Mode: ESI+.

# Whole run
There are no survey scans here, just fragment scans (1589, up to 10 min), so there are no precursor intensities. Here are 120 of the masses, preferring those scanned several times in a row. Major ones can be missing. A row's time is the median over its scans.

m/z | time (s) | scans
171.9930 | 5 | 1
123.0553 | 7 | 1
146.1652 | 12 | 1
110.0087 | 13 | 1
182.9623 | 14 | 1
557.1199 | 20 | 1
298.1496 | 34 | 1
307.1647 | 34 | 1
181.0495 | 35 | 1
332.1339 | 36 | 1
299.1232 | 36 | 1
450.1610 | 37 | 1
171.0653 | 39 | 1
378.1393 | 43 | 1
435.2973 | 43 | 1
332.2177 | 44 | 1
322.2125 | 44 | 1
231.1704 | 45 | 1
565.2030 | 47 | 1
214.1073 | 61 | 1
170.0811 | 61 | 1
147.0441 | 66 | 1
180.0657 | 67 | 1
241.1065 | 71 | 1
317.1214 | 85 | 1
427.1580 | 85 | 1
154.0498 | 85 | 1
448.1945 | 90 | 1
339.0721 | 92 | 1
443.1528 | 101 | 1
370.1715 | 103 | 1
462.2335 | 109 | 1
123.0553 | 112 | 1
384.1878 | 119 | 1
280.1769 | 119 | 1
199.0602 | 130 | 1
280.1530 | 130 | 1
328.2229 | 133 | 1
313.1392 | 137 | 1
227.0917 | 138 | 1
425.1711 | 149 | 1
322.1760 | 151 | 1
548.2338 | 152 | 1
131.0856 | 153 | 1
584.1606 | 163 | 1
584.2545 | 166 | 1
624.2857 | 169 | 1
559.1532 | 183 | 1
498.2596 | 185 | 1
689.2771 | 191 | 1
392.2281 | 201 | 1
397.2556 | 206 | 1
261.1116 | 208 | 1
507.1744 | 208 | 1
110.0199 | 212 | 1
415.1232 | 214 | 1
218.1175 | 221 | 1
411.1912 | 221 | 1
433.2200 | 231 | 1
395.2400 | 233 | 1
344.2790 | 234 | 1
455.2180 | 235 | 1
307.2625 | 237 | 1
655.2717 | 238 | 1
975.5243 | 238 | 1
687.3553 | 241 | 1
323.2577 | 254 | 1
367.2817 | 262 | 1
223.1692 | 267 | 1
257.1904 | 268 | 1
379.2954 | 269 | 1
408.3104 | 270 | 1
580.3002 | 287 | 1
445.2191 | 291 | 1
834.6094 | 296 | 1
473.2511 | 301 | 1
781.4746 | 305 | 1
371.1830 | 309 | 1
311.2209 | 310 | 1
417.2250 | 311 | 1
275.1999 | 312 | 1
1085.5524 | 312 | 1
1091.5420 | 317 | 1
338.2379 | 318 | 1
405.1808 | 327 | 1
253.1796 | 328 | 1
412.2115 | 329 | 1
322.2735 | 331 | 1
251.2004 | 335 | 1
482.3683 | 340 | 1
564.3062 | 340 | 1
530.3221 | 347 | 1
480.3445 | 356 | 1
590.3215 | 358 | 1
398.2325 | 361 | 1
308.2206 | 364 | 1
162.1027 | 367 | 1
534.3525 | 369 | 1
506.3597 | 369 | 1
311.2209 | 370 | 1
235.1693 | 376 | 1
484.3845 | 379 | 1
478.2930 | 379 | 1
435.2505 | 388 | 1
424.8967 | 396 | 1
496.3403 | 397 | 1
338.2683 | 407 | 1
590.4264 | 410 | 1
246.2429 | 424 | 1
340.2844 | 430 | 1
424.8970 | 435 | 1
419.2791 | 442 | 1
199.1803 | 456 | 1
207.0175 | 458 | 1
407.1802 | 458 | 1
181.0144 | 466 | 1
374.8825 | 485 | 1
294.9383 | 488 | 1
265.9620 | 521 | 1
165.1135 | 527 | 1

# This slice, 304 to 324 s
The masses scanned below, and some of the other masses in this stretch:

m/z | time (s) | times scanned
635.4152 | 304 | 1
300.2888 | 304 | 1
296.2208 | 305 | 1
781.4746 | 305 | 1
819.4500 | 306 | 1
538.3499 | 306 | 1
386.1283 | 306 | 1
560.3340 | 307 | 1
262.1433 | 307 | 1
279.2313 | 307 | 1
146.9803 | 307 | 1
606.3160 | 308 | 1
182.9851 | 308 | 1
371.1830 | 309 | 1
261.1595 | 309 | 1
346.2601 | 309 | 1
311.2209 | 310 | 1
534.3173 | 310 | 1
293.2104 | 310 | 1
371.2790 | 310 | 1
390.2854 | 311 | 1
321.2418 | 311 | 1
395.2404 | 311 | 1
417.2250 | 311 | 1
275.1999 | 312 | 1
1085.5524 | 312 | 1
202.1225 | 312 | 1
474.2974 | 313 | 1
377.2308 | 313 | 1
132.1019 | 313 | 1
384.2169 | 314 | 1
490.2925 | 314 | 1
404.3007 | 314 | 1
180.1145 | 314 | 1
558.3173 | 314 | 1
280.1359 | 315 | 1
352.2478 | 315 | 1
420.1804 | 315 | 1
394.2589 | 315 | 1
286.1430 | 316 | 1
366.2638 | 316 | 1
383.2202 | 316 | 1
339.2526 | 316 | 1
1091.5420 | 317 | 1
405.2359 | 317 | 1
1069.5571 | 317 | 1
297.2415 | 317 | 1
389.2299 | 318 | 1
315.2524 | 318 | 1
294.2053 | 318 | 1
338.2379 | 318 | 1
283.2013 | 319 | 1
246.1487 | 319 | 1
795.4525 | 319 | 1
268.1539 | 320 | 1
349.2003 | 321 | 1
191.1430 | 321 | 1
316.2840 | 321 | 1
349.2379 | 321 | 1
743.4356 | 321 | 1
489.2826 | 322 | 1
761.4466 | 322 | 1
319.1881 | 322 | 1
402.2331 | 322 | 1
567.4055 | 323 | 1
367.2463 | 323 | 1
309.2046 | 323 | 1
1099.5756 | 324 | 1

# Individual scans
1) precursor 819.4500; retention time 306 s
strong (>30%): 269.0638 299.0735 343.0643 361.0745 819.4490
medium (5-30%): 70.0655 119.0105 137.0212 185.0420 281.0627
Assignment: Small ions: 70.0655 C4H8N+. No confident formula. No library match.

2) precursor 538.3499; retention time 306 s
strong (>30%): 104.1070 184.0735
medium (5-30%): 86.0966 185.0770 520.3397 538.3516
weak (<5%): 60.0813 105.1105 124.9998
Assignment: Lipid LPC 18:1;O (C26H52NO8P, [M+H]+); chains and positions are not fixed. Confidence 0.91.
Fragment ions: 60.0813 C3H10N+; 86.0966 C5H12N+; 104.1070 C5H14NO+; 124.9998 C2H6O4P+; 184.0735 C5H15NO4P+; 520.3397 C26H51NO7P+ loss of H2O; 538.3516 C26H53NO8P+ precursor

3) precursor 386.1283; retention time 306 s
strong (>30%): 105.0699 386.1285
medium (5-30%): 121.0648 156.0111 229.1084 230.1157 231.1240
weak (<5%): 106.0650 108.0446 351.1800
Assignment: C18H20N5O3S+; most likely C18H19N5O3S as [M+H]+. No structure assigned. Confidence 0.93.
Fragment ions: 105.0699 C8H9+; 106.0650 C7H8N+; 121.0648 C8H9O+; 156.0111 C6H6NO2S+; 229.1084 C12H13N4O+ loss of C6H7NO2S; 230.1157 C12H14N4O+•; 231.1240 C12H15N4O+ loss of C6H5NO2S; 386.1285 C18H20N5O3S+ precursor

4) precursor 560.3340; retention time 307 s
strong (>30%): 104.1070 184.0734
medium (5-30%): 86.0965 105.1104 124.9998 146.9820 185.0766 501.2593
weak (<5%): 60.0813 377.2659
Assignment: Comes out with scan 2, and together they fit one molecule, C26H52NO8P, as [M+H]+ there and [M+Na]+ here. Without that clue: Neutral losses: C3H9N to 501.2593. Small ions: 104.1070 C5H14NO+, 86.0965 C5H12N+. Often a marker: 104.1070 (choline); isomers are possible. Formula candidates: C30H46N3O7+ 0.10. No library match.

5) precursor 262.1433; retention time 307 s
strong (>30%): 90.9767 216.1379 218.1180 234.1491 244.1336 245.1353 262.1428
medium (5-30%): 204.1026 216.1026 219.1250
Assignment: C15H20NO3+; most likely C15H19NO3 as [M+H]+. No structure assigned. Confidence 0.82.
Fragment ions: 204.1026 C12H14NO2+ loss of C3H6O; 216.1026 C13H14NO2+ loss of C2H6O; 216.1379 C14H18NO+ loss of CH2O2; 218.1180 C13H16NO2+ loss of C2H4O; 219.1250 C13H17NO2+•; 234.1491 C14H20NO2+ loss of CO; 244.1336 C15H18NO2+ loss of H2O; 262.1428 C15H20NO3+ precursor

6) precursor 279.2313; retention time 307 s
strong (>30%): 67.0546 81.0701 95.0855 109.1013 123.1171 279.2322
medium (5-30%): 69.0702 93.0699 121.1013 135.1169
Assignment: Composition C18H31O2+; not identified further. Confidence 1.00. Likely class: Fatty Acyls.
Fragment ions: 67.0546 C5H7+; 69.0702 C5H9+; 81.0701 C6H9+ loss of C12H22O2; 93.0699 C7H9+ loss of C11H22O2; 95.0855 C7H11+ loss of C11H20O2; 109.1013 C8H13+ loss of C10H18O2; 121.1013 C9H13+ loss of C9H18O2; 123.1171 C9H15+ loss of C9H16O2; 135.1169 C10H15+ loss of C8H16O2; 279.2322 C18H31O2+ precursor

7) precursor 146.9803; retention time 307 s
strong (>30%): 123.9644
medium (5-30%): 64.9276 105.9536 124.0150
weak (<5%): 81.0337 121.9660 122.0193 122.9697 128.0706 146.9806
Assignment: Reads as inorganic or metal-containing ion. A better scan would help confirm this. Confidence 0.78.

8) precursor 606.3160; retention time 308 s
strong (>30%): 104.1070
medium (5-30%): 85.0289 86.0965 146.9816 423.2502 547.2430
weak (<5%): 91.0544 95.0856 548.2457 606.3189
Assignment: Tentatively the lipid LPC 22:6;O (C30H50NO8P, [M+Na]+). Confidence 0.58.
Fragment ions: 85.0289 C4H5O2+; 86.0965 C5H12N+; 104.1070 C5H14NO+; 146.9816 C2H5NaO4P+; 547.2430 C27H41NaO8P+ loss of C3H9N; 606.3189 C30H50NNaO8P+ precursor

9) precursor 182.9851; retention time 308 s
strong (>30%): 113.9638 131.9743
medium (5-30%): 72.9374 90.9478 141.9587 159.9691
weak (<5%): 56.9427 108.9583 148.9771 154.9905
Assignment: Reads as inorganic or metal-containing ion. Confidence 0.80.

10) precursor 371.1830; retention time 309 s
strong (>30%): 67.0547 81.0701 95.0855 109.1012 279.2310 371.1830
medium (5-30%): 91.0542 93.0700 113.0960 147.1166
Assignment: Ion formula probably C20H28NaO5+. Confidence 0.86.
Fragment ions: 67.0547 C5H7+; 81.0701 C6H9+; 91.0542 C7H7+; 93.0700 C7H9+; 95.0855 C7H11+; 109.1012 C8H13+; 113.0960 C7H13O+; 147.1166 C11H15+; 371.1830 C20H28NaO5+ precursor

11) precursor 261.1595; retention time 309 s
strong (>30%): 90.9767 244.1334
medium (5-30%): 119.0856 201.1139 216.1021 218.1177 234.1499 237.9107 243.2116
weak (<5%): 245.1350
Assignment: Ion formula probably C15H21N2O2+. Confidence 0.85.
Fragment ions: 119.0856 C9H11+ loss of C6H10N2O2; 216.1021 C13H14NO2+ loss of C2H7N; 218.1177 C13H16NO2+ loss of C2H5N; 234.1499 C14H20NO2+ loss of HCN; 244.1334 C15H18NO2+ loss of NH3

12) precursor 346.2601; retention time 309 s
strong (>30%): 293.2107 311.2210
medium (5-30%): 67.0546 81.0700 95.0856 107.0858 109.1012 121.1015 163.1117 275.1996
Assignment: C18H36NO5+; most likely C18H32O5 as [M+NH4]+. No structure assigned. Confidence 0.94. Likely class: Fatty Acyls.
Fragment ions: 67.0546 C5H7+; 81.0700 C6H9+; 95.0856 C7H11+; 107.0858 C8H11+; 109.1012 C8H13+; 121.1015 C9H13+; 163.1117 C11H15O+; 275.1996 C18H27O2+; 293.2107 C18H29O3+ loss of 2 H2O + NH3; 311.2210 C18H31O4+ loss of H2O + NH3

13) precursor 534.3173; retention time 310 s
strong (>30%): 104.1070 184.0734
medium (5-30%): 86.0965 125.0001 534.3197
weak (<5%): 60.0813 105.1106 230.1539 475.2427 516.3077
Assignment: Probably PC 18:2, C26H48NO8P, as [M+H]+. Confidence 0.88.
Fragment ions: 60.0813 C3H10N+; 86.0965 C5H12N+; 104.1070 C5H14NO+; 125.0001 C2H6O4P+; 184.0734 C5H15NO4P+; 534.3197 C26H49NO8P+ precursor

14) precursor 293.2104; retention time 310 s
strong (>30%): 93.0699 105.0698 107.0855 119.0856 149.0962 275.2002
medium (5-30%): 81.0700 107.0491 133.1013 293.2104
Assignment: Composition C18H29O3+; not identified further. Confidence 1.00. Likely class: Fatty Acyls.
Fragment ions: 81.0700 C6H9+; 93.0699 C7H9+; 105.0698 C8H9+ loss of C10H20O3; 107.0491 C7H7O+ loss of C11H22O2; 107.0855 C8H11+ loss of C10H18O3; 119.0856 C9H11+ loss of C9H18O3; 133.1013 C10H13+ loss of C8H16O3; 149.0962 C10H13O+ loss of C8H16O2; 275.2002 C18H27O2+ loss of H2O; 293.2104 C18H29O3+ precursor

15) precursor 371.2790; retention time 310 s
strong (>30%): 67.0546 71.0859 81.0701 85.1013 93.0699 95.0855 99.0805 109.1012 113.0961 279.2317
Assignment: C21H39O5+; most likely C21H38O5 as [M+H]+. No structure assigned. Confidence 0.72.
Fragment ions: 67.0546 C5H7+; 71.0859 C5H11+; 81.0701 C6H9+; 85.1013 C6H13+; 93.0699 C7H9+; 95.0855 C7H11+; 99.0805 C6H11O+; 109.1012 C8H13+; 113.0961 C7H13O+; 279.2317 C18H31O2+ loss of C3H8O3

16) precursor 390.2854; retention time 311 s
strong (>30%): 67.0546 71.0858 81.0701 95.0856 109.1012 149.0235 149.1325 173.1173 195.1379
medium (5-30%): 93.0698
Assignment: Ion formula probably C20H40NO6+. Confidence 0.57.
Fragment ions: 67.0546 C5H7+; 71.0858 C5H11+; 81.0701 C6H9+; 93.0698 C7H9+; 95.0856 C7H11+; 109.1012 C8H13+; 149.0235 C8H5O3+; 149.1325 C11H17+; 173.1173 C9H17O3+; 195.1379 C12H19O2+

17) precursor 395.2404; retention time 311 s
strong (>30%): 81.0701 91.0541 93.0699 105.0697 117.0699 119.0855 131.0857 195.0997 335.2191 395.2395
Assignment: C20H36NaO6+; most likely C20H36O6 as [M+Na]+. No structure assigned. Confidence 0.79.
Fragment ions: 81.0701 C6H9+; 91.0541 C7H7+; 93.0699 C7H9+; 105.0697 C8H9+; 117.0699 C9H9+; 119.0855 C9H11+; 131.0857 C10H11+; 195.0997 C9H16NaO3+; 335.2191 C18H32NaO4+ loss of C2H4O2; 395.2395 C20H36NaO6+ precursor

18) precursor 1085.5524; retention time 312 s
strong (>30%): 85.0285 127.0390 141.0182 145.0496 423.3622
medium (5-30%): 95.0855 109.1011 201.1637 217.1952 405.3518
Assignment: Composition C54H85O22+; not identified further. Confidence 0.98.
Fragment ions: 85.0285 C4H5O2+; 95.0855 C7H11+; 109.1011 C8H13+; 127.0390 C6H7O3+; 141.0182 C6H5O4+; 145.0496 C6H9O4+; 201.1637 C15H21+; 217.1952 C16H25+; 405.3518 C30H45+; 423.3622 C30H47O+

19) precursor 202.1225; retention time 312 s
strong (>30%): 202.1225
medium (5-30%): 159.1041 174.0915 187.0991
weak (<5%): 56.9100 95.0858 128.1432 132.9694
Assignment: Composition C13H16NO+; not identified further. Confidence 0.97.
Fragment ions: 95.0858 C7H11+ loss of C6H5NO; 159.1041 C11H13N+•; 174.0915 C11H12NO+ loss of C2H4; 187.0991 C12H13NO+•; 202.1225 C13H16NO+ precursor

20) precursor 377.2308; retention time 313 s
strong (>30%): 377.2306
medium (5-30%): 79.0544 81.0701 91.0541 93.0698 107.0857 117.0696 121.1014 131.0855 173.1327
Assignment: Composition C22H33O5+; not identified further. Confidence 1.00.
Fragment ions: 79.0544 C6H7+; 81.0701 C6H9+; 91.0541 C7H7+; 93.0698 C7H9+; 107.0857 C8H11+; 117.0696 C9H9+; 121.1014 C9H13+; 131.0855 C10H11+; 173.1327 C13H17+; 377.2306 C22H33O5+ precursor

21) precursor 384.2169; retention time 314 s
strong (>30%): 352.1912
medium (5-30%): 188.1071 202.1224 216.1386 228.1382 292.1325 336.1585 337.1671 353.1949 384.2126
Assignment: Ion formula probably C23H30NO4+. Confidence 0.82.
Chance of each structure for C23H29NO4 [M+H]+: 10% COC(=O)C1=C2CCOC3=C2C2(C1)C(=O)C1CC4N(CC1C)CC(CC3)C42C; 90% not listed
Fragment ions: 188.1071 C12H14NO+ loss of C11H16O3; 202.1224 C13H16NO+ loss of C10H14O3; 216.1386 C14H18NO+ loss of C9H12O3; 228.1382 C15H18NO+ loss of C8H12O3; 336.1585 C21H22NO3+; 337.1671 C21H23NO3+•; 352.1912 C22H26NO3+ loss of CH4O; 384.2126 C23H30NO4+ precursor

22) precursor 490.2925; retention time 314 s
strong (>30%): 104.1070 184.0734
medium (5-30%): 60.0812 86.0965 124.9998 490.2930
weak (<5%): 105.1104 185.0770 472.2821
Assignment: lysophosphatidylcholine; LPC 16:3; C24H44NO7P; [M+H]+.
Fragment ions: 60.0812 C3H10N+; 86.0965 C5H12N+; 104.1070 C5H14NO+; 124.9998 C2H6O4P+; 184.0734 C5H15NO4P+; 472.2821 C24H43NO6P+ loss of H2O; 490.2930 C24H45NO7P+ precursor

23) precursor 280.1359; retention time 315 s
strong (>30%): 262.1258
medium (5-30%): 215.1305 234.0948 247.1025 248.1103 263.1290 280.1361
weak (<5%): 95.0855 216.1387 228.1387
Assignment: C15H22NO2S+; most likely C15H21NO2S as [M+H]+. No structure assigned. Confidence 0.73.
Chance of each structure for C15H21NO2S [M+H]+: 8% CC(=O)Nc1ccc2c(c1)C(C)(C)C(O)C(C)(C)S2 (in silico); 3% CC(C)(O)c1ccc(C(=O)C2CN3CCC2CC3)s1; 89% not listed
Fragment ions: 215.1305 C14H17NO+•; 216.1387 C14H18NO+ loss of CH4OS; 228.1387 C15H18NO+; 234.0948 C13H16NOS+ loss of C2H6O; 248.1103 C14H18NOS+ loss of CH4O; 262.1258 C15H20NOS+ loss of H2O; 280.1361 C15H22NO2S+ precursor

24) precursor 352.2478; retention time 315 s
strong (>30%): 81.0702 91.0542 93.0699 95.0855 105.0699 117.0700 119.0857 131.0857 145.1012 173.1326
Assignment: C20H34NO4+; most likely C20H30O4 as [M+NH4]+. No structure assigned. Confidence 0.96. Likely class: Fatty Acyls.
Fragment ions: 81.0702 C6H9+; 91.0542 C7H7+; 93.0699 C7H9+; 95.0855 C7H11+; 105.0699 C8H9+; 117.0700 C9H9+; 119.0857 C9H11+; 131.0857 C10H11+; 145.1012 C11H13+; 173.1326 C13H17+ loss of C7H17NO4

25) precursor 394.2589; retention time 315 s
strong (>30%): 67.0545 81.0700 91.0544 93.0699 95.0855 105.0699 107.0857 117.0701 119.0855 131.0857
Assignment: C22H36NO5+; most likely C22H32O5 as [M+NH4]+. No structure assigned. Confidence 0.93.
Fragment ions: 67.0545 C5H7+; 81.0700 C6H9+; 91.0544 C7H7+; 93.0699 C7H9+; 95.0855 C7H11+; 105.0699 C8H9+; 107.0857 C8H11+; 117.0701 C9H9+; 119.0855 C9H11+; 131.0857 C10H11+

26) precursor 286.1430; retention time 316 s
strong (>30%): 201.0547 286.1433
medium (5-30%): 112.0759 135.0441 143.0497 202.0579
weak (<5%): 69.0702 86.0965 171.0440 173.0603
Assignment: Piperine, C17H19NO3, [M+H]+, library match (level 2). SMILES O=C(C=CC=Cc1ccc2c(c1)OCO2)N1CCCCC1. Compound class: Alkaloids and derivatives.
Fragment ions: 69.0702 C5H9+; 86.0965 C5H12N+ (*N1CCCCC1); 112.0759 C6H10NO+ (*C(=O)N1CCCCC1); 135.0441 C8H7O2+ loss of C9H13NO; 143.0497 C10H7O+ loss of C7H13NO2; 171.0440 C11H7O2+ loss of C6H13NO; 173.0603 C11H9O2+ (*C=CC=Cc1ccc2c(c1)OCO2); 201.0547 C12H9O3+ (*C(=O)C=CC=Cc1ccc2c(c1)OCO2); 286.1433 C17H20NO3+ precursor

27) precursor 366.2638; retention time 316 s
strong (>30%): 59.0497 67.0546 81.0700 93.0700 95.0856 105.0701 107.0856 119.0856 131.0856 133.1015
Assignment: Composition C21H36NO4+; not identified further. Confidence 0.99.
Fragment ions: 59.0497 C3H7O+; 67.0546 C5H7+; 81.0700 C6H9+; 93.0700 C7H9+; 95.0856 C7H11+; 105.0701 C8H9+; 107.0856 C8H11+; 119.0856 C9H11+; 131.0856 C10H11+; 133.1015 C10H13+

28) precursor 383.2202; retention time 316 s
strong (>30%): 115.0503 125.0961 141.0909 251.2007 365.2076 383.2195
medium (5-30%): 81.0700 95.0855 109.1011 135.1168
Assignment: Tentatively Iloprost, CC#CCC(C)C(O)C=CC1C(O)CC2CC(=CCCCC(=O)O)CC21 (C22H32O4, [M+Na]+). A better scan would help confirm this. Confidence 0.60.
Chance of each structure for C22H32O4 [M+Na]+: 60% Iloprost, CC#CCC(C)C(O)C=CC1C(O)CC2CC(=CCCCC(=O)O)CC21; 9% O=C(O)CCCC=C1CC2CC(O)C(C#CC(O)C3CCCCC3)C2C1; 3% CC#CCC(C)CC=C(O)C1C(O)CC2C=C(CCCCC(=O)O)CC21; 3% O=C(O)CCCC=C1CC2C1CCC(O)C2C#CCC1(O)CCCCC1; 25% not listed
Fragment ions: 81.0700 C6H9+; 95.0855 C7H11+; 109.1011 C8H13+; 125.0961 C8H13O+; 135.1168 C10H15+; 141.0909 C8H13O2+; 251.2007 C16H27O2+ loss of C6H5NaO2; 365.2076 C22H30NaO3+ loss of H2O; 383.2195 C22H32NaO4+ precursor

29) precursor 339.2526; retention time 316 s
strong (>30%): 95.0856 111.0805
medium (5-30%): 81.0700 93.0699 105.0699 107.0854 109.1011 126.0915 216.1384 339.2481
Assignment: C20H35O4+; most likely C20H34O4 as [M+H]+. No structure assigned. Confidence 0.72.
Fragment ions: 81.0700 C6H9+; 93.0699 C7H9+; 95.0856 C7H11+; 105.0699 C8H9+; 107.0854 C8H11+; 109.1011 C8H13+; 111.0805 C7H11O+

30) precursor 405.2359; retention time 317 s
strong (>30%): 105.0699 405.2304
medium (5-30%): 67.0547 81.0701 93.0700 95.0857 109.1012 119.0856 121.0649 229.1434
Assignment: Small ions: 121.0649 C8H9O+, 119.0856 C9H11+, 109.1012 C8H13+, 105.0699 C8H9+, 95.0857 C7H11+, 93.0700 C7H9+, 81.0701 C6H9+, 67.0547 C5H7+. No confident formula. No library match.

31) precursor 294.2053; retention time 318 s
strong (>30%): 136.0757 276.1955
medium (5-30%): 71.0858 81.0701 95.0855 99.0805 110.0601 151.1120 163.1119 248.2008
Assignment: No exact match. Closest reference: FA 18:2;O3 ([M+H-2H2O]+ 293.2111), shifted by +0.9952 (+N -CH). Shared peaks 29, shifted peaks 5. That gives C17H28NO3+. The scaffold is a hypothesis.
Fragment ions: 81.0701 C6H9+; 95.0855 C7H11+ loss of C10H17NO3; 110.0601 C6H8NO+ loss of C11H20O2; 136.0757 C8H10NO+ loss of C9H18O2; 151.1120 C10H15O+ loss of C7H13NO2; 163.1119 C11H15O+ loss of C6H13NO2; 248.2008 C16H26NO+ loss of CH2O2; 276.1955 C17H26NO2+ loss of H2O

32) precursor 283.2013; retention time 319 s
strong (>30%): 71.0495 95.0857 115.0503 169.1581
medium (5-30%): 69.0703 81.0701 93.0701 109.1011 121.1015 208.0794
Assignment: Ion formula probably C15H27N2O3+. Confidence 0.67.
Fragment ions: 69.0703 C5H9+; 71.0495 C4H7O+; 81.0701 C6H9+; 93.0701 C7H9+ loss of C8H18N2O3; 95.0857 C7H11+ loss of C8H16N2O3; 109.1011 C8H13+ loss of C7H14N2O3; 115.0503 C4H7N2O2+ loss of C11H20O; 121.1015 C9H13+ loss of C6H14N2O3; 169.1581 C11H21O+ loss of C4H6N2O2

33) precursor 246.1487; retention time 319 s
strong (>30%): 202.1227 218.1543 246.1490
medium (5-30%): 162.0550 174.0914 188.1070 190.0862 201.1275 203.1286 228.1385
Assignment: Composition C15H20NO2+; not identified further. Confidence 0.99.
Fragment ions: 162.0550 C9H8NO2+ loss of C6H12; 174.0914 C11H12NO+ loss of C4H8O; 188.1070 C12H14NO+ loss of C3H6O; 190.0862 C11H12NO2+ loss of C4H8; 201.1275 C14H17O+ loss of CH3NO; 202.1227 C13H16NO+ loss of C2H4O; 218.1543 C14H20NO+ loss of CO; 228.1385 C15H18NO+ loss of H2O; 246.1490 C15H20NO2+ precursor

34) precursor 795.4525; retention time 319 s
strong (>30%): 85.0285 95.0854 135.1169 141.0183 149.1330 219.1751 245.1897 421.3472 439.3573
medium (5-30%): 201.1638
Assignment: Formula C42H66O14, ion [M+H]+. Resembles Olean-12-en-28-oic acid, 3-[(3-O-beta-D-glucopyranosyl-beta-D-glucopyranuronosyl)oxy]-, (3beta)- (CC1(C)CCC2(C(=O)O)CCC3(C)C(=CCC4C5(C)CCC(OC6OC(C(=O)O)C(O)C(OC7OC(CO)C(O)C(O)C7O)C6O)C(C)(C)C5CCC43C)C2C1) but not peak for peak; possibly an isomer. Ambiguous: Wedelin (CC1(C)CCC2(C(=O)OC3OC(CO)C(O)C(O)C3O)CCC3(C)C(=CCC4C5(C)CCC(OC6OC(C(=O)O)C(O)C(O)C6O)C(C)(C)C5CCC43C)C2C1) fits too. (Lipids and lipid-like molecules / Prenol lipids).
Fragment ions: 85.0285 C4H5O2+; 95.0854 C7H11+; 135.1169 C10H15+; 141.0183 C6H5O4+; 149.1330 C11H17+; 201.1638 C15H21+; 439.3573 C30H47O2+

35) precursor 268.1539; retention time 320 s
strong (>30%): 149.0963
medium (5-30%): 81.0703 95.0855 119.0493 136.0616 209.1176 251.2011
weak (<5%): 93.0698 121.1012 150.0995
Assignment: C14H22NO4+; most likely C14H18O4 as [M+NH4]+. No structure assigned. Confidence 0.96.
Chance of each structure for C14H18O4 [M+NH4]+: 14% (4-acetyloxy-2,3,5,6-tetramethylphenyl) acetate, CC(=O)Oc1c(C)c(C)c(OC(C)=O)c(C)c1C; 86% not listed
Fragment ions: 81.0703 C6H9+ loss of C8H13NO4; 93.0698 C7H9+ loss of C7H13NO4; 95.0855 C7H11+ loss of C7H11NO4; 119.0493 C8H7O+ loss of C6H15NO3; 121.1012 C9H13+ loss of C5H9NO4; 149.0963 C10H13O+ loss of C4H9NO3; 209.1176 C12H17O3+ loss of C2H5NO

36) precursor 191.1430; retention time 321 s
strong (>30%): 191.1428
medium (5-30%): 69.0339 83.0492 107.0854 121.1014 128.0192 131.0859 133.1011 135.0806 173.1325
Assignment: C13H19O+; most likely C13H18O as [M+H]+. No structure assigned. Confidence 0.73. Likely class: Organooxygen compounds.
Chance of each structure for C13H18O [M+H]+: 28% 4-[(E)-but-2-enylidene]-3,5,5-trimethylcyclohex-2-en-1-one, CC=CC=C1C(C)=CC(=O)CC1(C)C; 26% Damascenone, CC=CC(=O)C1=C(C)C=CCC1(C)C; 4% 1,5,9-trimethylbicyclo[4.3.1]deca-4,8-dien-3-one, CC1=CC(=O)CC2(C)CC1CC=C2C; 4% 4,8,8a-trimethyl-1,4a,5,6-tetrahydronaphthalen-2-one, CC1=CC(=O)CC2(C)C(C)=CCCC12; 3% 5,5,7-trimethyl-3,4,4a,6-tetrahydronaphthalen-2-one, CC1=CC2=CC(=O)CCC2C(C)(C)C1; 35% not listed
Fragment ions: 69.0339 C4H5O+ loss of C9H14; 83.0492 C5H7O+ loss of C8H12; 107.0854 C8H11+ loss of C5H8O; 121.1014 C9H13+ loss of C4H6O; 131.0859 C10H11+ loss of C3H8O; 133.1011 C10H13+ loss of C3H6O; 135.0806 C9H11O+ loss of C4H8; 173.1325 C13H17+ loss of H2O; 191.1428 C13H19O+ precursor

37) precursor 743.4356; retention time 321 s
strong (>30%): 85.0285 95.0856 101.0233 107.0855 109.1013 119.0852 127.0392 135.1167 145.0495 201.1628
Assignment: Formula candidates: C42H63O11+ 0.59. If right, neutral C42H62O11, [M+H]+. Under C42H63O11+: peaks explained: 201.1628 C15H21+, 145.0495 C6H9O4+, 135.1167 C10H15+, 127.0392 C6H7O3+, 119.0852 C9H11+, 109.1013 C8H13+, 107.0855 C8H11+, 101.0233 C4H5O3+, 95.0856 C7H11+, 85.0285 C4H5O2+. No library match.

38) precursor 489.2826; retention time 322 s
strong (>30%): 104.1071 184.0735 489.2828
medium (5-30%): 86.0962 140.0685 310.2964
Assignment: Small ions: 104.1071 C5H14NO+, 86.0962 C5H12N+. Often a marker: 104.1071 (choline); isomers are possible. No confident formula. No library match.

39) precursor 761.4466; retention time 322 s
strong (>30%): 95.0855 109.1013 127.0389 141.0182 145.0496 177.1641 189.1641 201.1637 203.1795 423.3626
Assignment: Ion formula probably C42H65O12+. Confidence 0.52.
Fragment ions: 95.0855 C7H11+; 109.1013 C8H13+; 127.0389 C6H7O3+; 141.0182 C6H5O4+; 145.0496 C6H9O4+; 177.1641 C13H21+; 189.1641 C14H21+; 201.1637 C15H21+; 203.1795 C15H23+; 423.3626 C30H47O+

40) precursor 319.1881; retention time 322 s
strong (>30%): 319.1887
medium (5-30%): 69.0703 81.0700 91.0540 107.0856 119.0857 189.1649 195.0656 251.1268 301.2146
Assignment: Ion formula probably C17H28NaO4+. Confidence 0.55.
Fragment ions: 69.0703 C5H9+; 81.0700 C6H9+; 91.0540 C7H7+; 107.0856 C8H11+; 119.0857 C9H11+; 189.1649 C14H21+ loss of C3H7NaO4; 319.1887 C17H28NaO4+ precursor

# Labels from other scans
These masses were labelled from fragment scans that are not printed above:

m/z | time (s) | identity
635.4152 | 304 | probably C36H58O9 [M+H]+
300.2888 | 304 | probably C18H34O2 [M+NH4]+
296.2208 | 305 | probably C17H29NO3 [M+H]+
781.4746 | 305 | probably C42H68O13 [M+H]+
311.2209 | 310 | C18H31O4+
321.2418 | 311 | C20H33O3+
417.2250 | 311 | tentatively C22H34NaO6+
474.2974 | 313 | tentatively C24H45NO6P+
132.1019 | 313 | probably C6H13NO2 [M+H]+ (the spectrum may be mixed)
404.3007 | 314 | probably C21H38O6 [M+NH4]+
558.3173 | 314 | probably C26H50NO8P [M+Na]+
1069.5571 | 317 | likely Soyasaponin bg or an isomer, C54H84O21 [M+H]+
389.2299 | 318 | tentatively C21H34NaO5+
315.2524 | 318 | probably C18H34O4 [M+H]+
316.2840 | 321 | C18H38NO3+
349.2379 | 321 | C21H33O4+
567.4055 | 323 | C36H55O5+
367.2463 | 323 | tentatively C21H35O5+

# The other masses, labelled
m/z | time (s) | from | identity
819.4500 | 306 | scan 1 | unknown
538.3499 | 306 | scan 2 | LPC 18:1;O, C26H52NO8P [M+H]+
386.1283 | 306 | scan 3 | probably C18H19N5O3S [M+H]+
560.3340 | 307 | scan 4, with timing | probably [M+Na]+ of the molecule that gives 538.3499 (LPC 18:1;O)
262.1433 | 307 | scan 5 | probably C15H19NO3 [M+H]+
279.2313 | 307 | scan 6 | C18H31O2+
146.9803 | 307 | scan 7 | probably an inorganic or metal-containing ion
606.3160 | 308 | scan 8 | tentatively LPC 22:6;O, C30H50NO8P [M+Na]+
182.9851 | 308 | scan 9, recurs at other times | probably an inorganic or metal-containing ion (perhaps background, or a peak's tail)
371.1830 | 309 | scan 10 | tentatively C20H28NaO5+
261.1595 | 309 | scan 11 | tentatively C15H21N2O2+
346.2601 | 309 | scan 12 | probably C18H32O5 [M+NH4]+
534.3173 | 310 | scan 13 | likely PC 18:2, C26H48NO8P [M+H]+
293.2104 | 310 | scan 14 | C18H29O3+
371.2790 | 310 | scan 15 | probably C21H38O5 [M+H]+
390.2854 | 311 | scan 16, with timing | probably [M+NH4]+ of the molecule that gives 395.2404 (C20H36O6)
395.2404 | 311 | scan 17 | probably C20H36O6 [M+Na]+
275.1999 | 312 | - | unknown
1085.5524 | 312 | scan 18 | C54H85O22+
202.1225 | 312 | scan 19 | C13H16NO+
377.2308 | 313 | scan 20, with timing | probably [M+H]+ of the molecule that gives 394.2589 (C22H32O5)
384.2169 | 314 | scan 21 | tentatively C23H30NO4+
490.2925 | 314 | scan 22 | LPC 16:3, C24H44NO7P [M+H]+
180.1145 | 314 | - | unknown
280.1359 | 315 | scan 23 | probably C15H21NO2S [M+H]+
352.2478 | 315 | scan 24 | probably C20H30O4 [M+NH4]+
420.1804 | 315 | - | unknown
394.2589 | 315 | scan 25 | probably C22H32O5 [M+NH4]+
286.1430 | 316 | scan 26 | putatively Piperine, C17H19NO3 [M+H]+
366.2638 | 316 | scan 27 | C21H36NO4+
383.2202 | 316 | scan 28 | tentatively Iloprost, C22H32O4 [M+Na]+
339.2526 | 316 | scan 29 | probably C20H34O4 [M+H]+
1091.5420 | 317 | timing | probably [M+Na]+ of the molecule that gives 1069.5571 (likely Soyasaponin bg or an isomer)
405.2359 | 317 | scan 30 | unknown
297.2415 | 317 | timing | probably [M+H-H2O]+ of the molecule that gives 315.2524 (C18H34O4)
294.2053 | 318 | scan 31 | C17H28NO3+
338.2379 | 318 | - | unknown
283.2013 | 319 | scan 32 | tentatively C15H27N2O3+
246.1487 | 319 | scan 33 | C15H20NO2+
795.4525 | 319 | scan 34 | tentatively Olean-12-en-28-oic acid, 3-[(3-O-beta-D-glucopyranosyl-beta-D-glucopyranuronosyl)oxy]-, (3beta)- or an isomer, C42H66O14 [M+H]+
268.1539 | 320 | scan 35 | probably C14H18O4 [M+NH4]+
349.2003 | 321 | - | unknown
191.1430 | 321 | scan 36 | probably C13H18O [M+H]+
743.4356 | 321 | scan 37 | unknown
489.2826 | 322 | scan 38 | unknown
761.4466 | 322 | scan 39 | tentatively C42H65O12+
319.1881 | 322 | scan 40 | tentatively C17H28NaO4+
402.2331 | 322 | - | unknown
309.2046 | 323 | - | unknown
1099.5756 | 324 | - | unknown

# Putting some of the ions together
- At 306 s, 2 masses probably come from one molecule, LPC 18:1;O (C26H52NO8P): 538.3499 [M+H]+ and 560.3340 [M+Na]+.
- At 311 s, 2 masses probably come from one molecule, C20H36O6: 395.2404 [M+Na]+ and 390.2854 [M+NH4]+.
- At 315 s, 2 masses probably come from one molecule, C22H32O5: 394.2589 [M+NH4]+ and 377.2308 [M+H]+.
- At 317 s, 2 masses probably come from one molecule, likely Soyasaponin bg or an isomer (C54H84O21): 1069.5571 [M+H]+ and 1091.5420 [M+Na]+.
- At 318 s, 2 masses probably come from one molecule, C18H34O4: 315.2524 [M+H]+ and 297.2415 [M+H-H2O]+.